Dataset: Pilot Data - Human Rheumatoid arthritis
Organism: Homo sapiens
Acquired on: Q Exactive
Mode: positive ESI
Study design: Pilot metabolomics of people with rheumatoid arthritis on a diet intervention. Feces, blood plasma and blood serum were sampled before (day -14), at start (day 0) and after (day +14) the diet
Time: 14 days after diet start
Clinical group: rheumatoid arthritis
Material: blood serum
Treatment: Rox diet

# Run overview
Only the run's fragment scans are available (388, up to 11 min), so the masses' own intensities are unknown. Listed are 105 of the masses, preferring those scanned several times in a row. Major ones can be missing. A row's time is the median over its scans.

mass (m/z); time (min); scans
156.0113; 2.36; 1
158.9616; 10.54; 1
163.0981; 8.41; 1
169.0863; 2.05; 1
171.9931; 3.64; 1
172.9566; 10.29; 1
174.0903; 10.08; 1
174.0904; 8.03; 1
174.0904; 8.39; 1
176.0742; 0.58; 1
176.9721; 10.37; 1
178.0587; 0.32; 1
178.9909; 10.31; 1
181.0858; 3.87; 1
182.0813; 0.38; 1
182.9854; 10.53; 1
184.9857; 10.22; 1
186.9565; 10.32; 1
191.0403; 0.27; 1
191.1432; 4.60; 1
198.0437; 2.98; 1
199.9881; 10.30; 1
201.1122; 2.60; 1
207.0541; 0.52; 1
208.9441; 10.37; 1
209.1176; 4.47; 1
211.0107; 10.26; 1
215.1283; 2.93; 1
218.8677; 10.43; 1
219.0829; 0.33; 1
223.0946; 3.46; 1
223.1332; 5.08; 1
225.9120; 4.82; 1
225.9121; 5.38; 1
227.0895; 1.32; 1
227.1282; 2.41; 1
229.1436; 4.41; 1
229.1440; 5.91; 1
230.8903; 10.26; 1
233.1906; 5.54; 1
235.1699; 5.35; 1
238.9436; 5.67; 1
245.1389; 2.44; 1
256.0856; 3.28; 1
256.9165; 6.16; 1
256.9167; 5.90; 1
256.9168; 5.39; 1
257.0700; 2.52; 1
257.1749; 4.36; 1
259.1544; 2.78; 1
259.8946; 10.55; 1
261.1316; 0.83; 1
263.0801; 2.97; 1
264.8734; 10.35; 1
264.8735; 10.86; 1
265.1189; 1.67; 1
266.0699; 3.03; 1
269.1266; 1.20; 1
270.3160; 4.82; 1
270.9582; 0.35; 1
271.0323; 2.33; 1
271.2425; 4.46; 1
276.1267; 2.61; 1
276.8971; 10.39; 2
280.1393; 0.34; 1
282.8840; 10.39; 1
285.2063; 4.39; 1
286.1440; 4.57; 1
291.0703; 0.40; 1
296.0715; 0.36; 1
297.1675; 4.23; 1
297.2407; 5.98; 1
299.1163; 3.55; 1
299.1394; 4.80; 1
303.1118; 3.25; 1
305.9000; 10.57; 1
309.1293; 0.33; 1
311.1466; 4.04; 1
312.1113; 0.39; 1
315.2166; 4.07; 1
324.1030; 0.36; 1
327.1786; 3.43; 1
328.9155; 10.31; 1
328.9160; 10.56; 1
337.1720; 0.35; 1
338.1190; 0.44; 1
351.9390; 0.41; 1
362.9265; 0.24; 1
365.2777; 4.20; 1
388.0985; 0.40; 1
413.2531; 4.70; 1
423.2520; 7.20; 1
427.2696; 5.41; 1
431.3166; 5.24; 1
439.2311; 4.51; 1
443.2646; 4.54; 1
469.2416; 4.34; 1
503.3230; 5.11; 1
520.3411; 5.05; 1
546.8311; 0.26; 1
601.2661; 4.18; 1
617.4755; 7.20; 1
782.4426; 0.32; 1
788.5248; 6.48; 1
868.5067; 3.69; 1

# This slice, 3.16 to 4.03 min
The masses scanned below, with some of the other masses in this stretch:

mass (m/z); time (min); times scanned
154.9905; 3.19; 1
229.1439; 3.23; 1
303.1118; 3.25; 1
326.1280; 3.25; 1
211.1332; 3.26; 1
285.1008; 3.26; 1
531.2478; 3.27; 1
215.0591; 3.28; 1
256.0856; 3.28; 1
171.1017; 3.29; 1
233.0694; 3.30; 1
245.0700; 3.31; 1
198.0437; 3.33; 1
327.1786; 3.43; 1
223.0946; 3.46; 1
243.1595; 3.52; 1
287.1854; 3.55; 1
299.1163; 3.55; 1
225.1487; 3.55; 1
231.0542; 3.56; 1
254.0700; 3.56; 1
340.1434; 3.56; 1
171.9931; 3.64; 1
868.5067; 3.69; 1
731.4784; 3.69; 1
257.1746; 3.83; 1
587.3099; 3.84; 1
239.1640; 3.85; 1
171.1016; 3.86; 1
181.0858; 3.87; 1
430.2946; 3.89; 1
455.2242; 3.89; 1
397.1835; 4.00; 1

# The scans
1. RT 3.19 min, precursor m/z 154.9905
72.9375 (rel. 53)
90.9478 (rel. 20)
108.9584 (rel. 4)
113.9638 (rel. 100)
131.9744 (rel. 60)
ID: Likely inorganic or metal-containing ion.

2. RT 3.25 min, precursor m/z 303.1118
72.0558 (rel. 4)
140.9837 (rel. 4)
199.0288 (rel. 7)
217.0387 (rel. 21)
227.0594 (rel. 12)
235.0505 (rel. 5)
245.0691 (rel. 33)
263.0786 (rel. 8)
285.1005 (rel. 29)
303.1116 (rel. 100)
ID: Likely metal adduct ion.

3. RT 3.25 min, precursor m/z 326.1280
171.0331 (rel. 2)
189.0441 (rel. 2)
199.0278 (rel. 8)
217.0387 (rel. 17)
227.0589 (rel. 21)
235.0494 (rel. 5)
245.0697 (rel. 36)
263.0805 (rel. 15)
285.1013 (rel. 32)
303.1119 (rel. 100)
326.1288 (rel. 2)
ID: Likely metal adduct ion.

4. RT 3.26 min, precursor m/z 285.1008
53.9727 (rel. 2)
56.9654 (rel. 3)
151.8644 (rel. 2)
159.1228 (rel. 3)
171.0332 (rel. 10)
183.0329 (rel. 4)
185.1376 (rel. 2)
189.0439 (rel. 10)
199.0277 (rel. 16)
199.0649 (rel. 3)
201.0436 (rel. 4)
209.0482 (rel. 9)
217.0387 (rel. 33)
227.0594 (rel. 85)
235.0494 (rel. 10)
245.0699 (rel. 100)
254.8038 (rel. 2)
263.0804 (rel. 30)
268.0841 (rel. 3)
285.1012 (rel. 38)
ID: Likely metal adduct ion.

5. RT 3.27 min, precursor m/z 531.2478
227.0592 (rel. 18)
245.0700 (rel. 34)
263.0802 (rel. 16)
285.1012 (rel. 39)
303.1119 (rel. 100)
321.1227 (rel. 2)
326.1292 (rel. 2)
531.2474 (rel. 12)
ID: Ion formula probably C29H36N2NaO6+. Another ion of the same compound would help confirm this.

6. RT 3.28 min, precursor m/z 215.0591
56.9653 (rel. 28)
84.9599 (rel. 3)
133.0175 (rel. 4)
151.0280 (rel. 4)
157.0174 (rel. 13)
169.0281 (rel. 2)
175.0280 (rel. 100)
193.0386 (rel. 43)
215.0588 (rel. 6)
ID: Reads as calcium adduct ion (CaC8H15O4+).

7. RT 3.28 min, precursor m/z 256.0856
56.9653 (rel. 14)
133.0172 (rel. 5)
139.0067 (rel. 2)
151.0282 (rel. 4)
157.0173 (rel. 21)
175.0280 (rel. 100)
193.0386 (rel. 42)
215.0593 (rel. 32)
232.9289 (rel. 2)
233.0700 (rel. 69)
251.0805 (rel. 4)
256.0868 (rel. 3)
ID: Likely metal adduct ion.

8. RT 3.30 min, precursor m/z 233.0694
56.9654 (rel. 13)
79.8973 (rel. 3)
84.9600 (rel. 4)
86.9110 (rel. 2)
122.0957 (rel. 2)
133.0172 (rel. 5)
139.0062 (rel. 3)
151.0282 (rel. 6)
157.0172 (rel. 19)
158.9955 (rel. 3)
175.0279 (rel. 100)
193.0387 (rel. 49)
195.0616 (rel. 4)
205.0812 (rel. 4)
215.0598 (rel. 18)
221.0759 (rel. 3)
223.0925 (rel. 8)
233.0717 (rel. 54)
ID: Likely metal adduct ion.

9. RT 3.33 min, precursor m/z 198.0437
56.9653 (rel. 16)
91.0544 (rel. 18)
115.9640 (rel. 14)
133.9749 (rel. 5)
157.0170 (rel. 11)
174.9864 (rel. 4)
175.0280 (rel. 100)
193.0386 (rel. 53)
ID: Likely metal adduct ion.

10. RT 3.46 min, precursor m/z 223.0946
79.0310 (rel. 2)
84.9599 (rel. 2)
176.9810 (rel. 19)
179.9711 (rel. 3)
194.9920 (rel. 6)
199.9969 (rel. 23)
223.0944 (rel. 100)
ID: Ion formula probably C10H16NaO4+.

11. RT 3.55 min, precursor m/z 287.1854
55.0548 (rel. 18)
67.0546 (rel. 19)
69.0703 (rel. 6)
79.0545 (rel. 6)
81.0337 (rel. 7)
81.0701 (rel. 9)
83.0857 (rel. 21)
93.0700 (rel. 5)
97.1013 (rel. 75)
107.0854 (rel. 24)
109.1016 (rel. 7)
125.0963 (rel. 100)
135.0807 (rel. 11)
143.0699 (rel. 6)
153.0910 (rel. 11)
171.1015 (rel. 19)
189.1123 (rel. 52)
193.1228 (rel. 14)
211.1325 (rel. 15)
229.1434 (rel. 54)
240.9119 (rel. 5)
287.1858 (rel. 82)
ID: Assigned product ions: 229.1434 C12H21O4+, 189.1123 C9H17O4+, 125.0963 C8H13O+, 107.0854 C8H11+, 97.1013 C7H13+, 83.0857 C6H11+. Ion formula probably C15H27O5+.

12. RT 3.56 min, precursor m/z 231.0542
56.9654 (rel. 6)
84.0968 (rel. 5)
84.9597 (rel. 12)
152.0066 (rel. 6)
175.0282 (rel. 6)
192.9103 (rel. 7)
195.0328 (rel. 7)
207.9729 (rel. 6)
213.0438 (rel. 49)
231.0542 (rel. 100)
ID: Likely metal adduct ion.

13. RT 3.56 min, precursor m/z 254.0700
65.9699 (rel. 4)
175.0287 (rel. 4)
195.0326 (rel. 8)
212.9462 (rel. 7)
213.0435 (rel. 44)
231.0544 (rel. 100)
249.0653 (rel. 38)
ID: Likely metal adduct ion.

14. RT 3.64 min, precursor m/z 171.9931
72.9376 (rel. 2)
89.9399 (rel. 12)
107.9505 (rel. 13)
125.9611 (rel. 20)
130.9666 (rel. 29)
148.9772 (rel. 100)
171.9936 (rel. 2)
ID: Likely inorganic or metal-containing ion.

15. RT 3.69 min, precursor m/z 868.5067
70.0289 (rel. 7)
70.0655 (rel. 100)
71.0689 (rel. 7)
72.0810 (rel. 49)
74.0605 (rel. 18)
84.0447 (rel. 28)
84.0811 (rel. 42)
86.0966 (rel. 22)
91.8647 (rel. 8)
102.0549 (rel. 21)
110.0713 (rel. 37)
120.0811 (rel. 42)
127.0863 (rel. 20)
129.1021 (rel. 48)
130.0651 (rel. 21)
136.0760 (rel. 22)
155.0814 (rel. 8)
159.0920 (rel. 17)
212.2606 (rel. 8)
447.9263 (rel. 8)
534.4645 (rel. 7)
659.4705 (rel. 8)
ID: Low-mass fragments fit 120.0811 C8H10N+, 110.0713 C5H8N3+, 84.0811 C5H10N+, 72.0810 C4H10N+, 70.0655 C4H8N+. Commonly read as 120.0811 (phenylalanine immonium), 110.0713 (histidine immonium), 84.0811 (lysine or pipecolate immonium), though other structures fit. No confident formula. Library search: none.

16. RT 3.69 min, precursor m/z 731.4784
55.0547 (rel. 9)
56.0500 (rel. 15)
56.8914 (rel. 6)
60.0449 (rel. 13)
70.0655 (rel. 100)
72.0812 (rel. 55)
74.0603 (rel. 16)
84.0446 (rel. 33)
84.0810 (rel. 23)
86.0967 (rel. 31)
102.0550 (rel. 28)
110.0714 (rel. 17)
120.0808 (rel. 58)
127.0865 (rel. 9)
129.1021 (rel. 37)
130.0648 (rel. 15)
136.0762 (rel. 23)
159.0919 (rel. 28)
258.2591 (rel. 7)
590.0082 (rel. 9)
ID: Low-mass fragments fit 120.0808 C8H10N+, 86.0967 C5H12N+, 84.0446 C4H6NO+, 72.0812 C4H10N+, 70.0655 C4H8N+. Commonly read as 120.0808 (phenylalanine immonium), 86.0967 (leucine or isoleucine immonium), 84.0446 (glutamate or glutamine fragment), though other structures fit. No confident formula. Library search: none.

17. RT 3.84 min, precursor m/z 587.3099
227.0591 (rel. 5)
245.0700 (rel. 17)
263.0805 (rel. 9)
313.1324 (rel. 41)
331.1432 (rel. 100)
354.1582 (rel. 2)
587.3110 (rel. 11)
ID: Candidate ion formulas, none certain: C33H44N2NaO6+, score 0.14. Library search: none.

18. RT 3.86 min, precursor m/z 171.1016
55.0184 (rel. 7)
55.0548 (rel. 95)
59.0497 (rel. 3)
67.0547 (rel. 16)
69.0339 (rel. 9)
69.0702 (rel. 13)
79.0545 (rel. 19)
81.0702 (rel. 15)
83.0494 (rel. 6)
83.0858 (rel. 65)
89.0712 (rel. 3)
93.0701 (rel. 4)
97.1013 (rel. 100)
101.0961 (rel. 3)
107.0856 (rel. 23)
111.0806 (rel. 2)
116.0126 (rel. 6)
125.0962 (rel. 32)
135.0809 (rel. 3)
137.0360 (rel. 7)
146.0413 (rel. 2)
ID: Fragments: 97.1013 C7H13+, 83.0858 C6H11+, 55.0548 C4H7+. The ion is C9H15O3+.

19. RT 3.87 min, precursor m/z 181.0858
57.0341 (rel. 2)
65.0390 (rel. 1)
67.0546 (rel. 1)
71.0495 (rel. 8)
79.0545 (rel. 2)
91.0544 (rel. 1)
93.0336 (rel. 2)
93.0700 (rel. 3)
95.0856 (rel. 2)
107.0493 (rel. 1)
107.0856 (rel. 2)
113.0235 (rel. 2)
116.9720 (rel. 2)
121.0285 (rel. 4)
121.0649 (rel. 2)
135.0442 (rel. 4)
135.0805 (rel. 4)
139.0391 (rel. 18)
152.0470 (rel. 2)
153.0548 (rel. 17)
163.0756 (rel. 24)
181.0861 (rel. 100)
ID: Peaks explained: 163.0756 C10H11O2+, 153.0548 C8H9O3+, 139.0391 C7H7O3+. Ion C10H13O3+, likely [M+H]+ of C10H12O3; structure open.
Candidates for C10H12O3 [M+H]+, with the chance of each:
- 7% 1-(2,4-Dihydroxyphenyl)-1-butanone, CCCC(=O)c1ccc(O)cc1O
- 5% 4-hydroxy-6-[(E)-pent-1-enyl]pyran-2-one, CCCC=Cc1cc(O)cc(=O)o1
- 88% other

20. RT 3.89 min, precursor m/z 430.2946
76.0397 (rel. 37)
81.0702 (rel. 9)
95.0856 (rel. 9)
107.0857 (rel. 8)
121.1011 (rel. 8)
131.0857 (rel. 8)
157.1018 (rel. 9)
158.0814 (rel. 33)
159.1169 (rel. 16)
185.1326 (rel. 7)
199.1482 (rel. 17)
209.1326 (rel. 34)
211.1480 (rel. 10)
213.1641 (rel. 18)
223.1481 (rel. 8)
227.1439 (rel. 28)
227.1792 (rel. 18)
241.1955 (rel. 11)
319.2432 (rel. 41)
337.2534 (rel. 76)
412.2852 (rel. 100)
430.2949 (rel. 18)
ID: Neutral losses: H2O (water) to 412.2852. Neutral formula C26H43NO6 ([M+H-2H2O]+); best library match glycocholic acid, SMILES C12(C)CCC(O)CC1CC(O)C1C2CC(O)C2(C)C(C(C)CCC(O)=NCC(=O)O)CCC12.

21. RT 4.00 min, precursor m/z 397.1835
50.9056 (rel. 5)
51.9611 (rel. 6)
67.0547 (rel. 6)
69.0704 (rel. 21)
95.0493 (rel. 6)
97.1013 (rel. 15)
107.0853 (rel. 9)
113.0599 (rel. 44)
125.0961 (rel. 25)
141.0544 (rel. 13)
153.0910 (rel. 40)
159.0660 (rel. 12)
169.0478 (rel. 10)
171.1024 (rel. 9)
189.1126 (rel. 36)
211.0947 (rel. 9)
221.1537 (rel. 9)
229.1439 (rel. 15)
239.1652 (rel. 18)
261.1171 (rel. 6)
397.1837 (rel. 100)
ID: Low-mass fragments fit 125.0961 C8H13O+, 113.0599 C6H9O2+, 107.0853 C8H11+, 97.1013 C7H13+, 69.0704 C5H9+. Candidate ion formulas, none certain: C18H30NaO8+, score 0.24. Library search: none.

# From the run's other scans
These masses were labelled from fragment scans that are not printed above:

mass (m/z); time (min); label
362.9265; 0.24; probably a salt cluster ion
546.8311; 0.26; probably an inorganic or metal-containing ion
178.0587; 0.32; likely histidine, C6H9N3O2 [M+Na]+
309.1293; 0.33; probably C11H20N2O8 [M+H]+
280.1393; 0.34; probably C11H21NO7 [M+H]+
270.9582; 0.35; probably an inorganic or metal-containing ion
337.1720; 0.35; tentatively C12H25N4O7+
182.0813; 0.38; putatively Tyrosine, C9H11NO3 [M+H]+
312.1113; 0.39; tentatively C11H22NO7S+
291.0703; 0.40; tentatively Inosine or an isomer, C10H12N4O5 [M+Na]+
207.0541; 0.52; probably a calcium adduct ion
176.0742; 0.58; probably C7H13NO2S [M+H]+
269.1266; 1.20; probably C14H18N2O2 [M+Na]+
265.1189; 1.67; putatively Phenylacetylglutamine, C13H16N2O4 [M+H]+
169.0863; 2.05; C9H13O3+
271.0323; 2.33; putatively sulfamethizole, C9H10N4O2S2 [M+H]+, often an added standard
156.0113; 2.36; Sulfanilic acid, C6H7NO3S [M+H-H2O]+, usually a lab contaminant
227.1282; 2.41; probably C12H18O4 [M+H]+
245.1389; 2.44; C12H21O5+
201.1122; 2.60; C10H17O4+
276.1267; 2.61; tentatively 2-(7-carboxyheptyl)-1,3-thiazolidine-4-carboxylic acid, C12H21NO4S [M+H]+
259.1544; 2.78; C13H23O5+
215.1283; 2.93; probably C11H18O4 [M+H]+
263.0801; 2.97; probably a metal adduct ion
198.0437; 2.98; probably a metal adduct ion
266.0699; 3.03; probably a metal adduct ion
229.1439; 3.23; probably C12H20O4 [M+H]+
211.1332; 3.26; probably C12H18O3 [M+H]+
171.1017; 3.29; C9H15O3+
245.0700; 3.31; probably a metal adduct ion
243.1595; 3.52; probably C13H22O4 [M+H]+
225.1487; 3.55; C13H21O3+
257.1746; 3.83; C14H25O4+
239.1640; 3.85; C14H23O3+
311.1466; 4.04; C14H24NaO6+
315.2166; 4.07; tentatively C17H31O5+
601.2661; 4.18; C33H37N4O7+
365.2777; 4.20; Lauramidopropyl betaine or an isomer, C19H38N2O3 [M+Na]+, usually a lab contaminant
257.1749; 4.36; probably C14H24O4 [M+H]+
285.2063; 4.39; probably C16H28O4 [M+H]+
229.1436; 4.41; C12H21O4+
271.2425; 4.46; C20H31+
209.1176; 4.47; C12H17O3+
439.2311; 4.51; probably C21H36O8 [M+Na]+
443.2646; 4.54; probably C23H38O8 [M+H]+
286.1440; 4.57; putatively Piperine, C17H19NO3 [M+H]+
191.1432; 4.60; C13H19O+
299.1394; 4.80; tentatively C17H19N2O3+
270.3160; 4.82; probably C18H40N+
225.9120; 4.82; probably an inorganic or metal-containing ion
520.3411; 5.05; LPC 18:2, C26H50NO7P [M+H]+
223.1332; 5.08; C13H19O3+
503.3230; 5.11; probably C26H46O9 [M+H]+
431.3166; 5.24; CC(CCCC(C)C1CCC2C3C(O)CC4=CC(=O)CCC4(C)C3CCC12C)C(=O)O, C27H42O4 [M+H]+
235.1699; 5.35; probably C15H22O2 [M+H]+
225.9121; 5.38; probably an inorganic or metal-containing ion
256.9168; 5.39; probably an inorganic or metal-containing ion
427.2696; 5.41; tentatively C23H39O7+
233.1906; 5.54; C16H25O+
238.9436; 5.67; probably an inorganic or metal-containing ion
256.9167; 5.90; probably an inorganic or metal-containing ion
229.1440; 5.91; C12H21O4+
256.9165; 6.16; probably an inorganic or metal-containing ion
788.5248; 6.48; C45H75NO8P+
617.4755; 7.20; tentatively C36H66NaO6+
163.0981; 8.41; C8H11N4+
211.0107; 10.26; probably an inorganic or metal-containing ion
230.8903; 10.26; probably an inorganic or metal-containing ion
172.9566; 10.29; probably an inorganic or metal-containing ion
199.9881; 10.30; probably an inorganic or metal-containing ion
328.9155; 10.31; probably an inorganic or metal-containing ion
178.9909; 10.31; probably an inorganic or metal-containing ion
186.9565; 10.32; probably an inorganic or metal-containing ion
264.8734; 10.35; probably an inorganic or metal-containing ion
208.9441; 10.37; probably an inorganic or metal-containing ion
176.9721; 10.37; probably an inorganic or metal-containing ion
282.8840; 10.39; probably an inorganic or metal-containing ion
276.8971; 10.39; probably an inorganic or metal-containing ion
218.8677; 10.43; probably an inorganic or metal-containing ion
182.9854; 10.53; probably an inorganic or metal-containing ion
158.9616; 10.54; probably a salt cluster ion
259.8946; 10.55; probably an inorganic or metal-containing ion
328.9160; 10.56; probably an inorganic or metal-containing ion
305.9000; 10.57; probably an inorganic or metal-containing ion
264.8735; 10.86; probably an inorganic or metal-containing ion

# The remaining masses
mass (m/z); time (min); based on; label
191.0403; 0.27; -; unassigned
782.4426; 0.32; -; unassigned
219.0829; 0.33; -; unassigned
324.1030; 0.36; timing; probably [M+2Na-H]+ of the molecule that gives 280.1393 (C11H21NO7)
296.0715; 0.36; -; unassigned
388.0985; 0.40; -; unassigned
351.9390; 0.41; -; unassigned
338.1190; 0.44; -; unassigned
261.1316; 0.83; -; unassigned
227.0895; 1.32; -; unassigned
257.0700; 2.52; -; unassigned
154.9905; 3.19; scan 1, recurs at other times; probably an inorganic or metal-containing ion (perhaps background, or a peak's tail)
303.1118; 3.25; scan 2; probably a metal adduct ion
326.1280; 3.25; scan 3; probably a metal adduct ion
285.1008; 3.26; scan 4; probably a metal adduct ion
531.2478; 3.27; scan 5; tentatively C29H36N2NaO6+
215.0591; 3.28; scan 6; probably a calcium adduct ion
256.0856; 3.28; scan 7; probably a metal adduct ion
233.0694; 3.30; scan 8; probably a metal adduct ion
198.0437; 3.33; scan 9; probably a metal adduct ion
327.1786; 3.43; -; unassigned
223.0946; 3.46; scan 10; tentatively C10H16NaO4+
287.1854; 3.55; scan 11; tentatively C15H27O5+
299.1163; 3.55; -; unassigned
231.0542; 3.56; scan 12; probably a metal adduct ion
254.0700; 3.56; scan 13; probably a metal adduct ion
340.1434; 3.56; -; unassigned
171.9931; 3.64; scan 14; probably an inorganic or metal-containing ion
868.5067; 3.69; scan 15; unassigned
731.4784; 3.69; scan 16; unassigned
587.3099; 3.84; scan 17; unassigned
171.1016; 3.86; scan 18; C9H15O3+
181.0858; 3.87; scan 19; probably C10H12O3 [M+H]+
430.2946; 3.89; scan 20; putatively glycocholic acid, C26H43NO6 [M+H-2H2O]+
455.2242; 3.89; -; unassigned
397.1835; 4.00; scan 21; unassigned
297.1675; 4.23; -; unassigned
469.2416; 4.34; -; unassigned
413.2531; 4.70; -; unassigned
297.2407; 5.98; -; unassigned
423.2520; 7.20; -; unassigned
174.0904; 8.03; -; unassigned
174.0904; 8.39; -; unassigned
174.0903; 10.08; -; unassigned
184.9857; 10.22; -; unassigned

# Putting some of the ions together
- At 0.34 min, 2 masses probably come from one molecule, C11H21NO7: 280.1393 [M+H]+ and 324.1030 [M+2Na-H]+.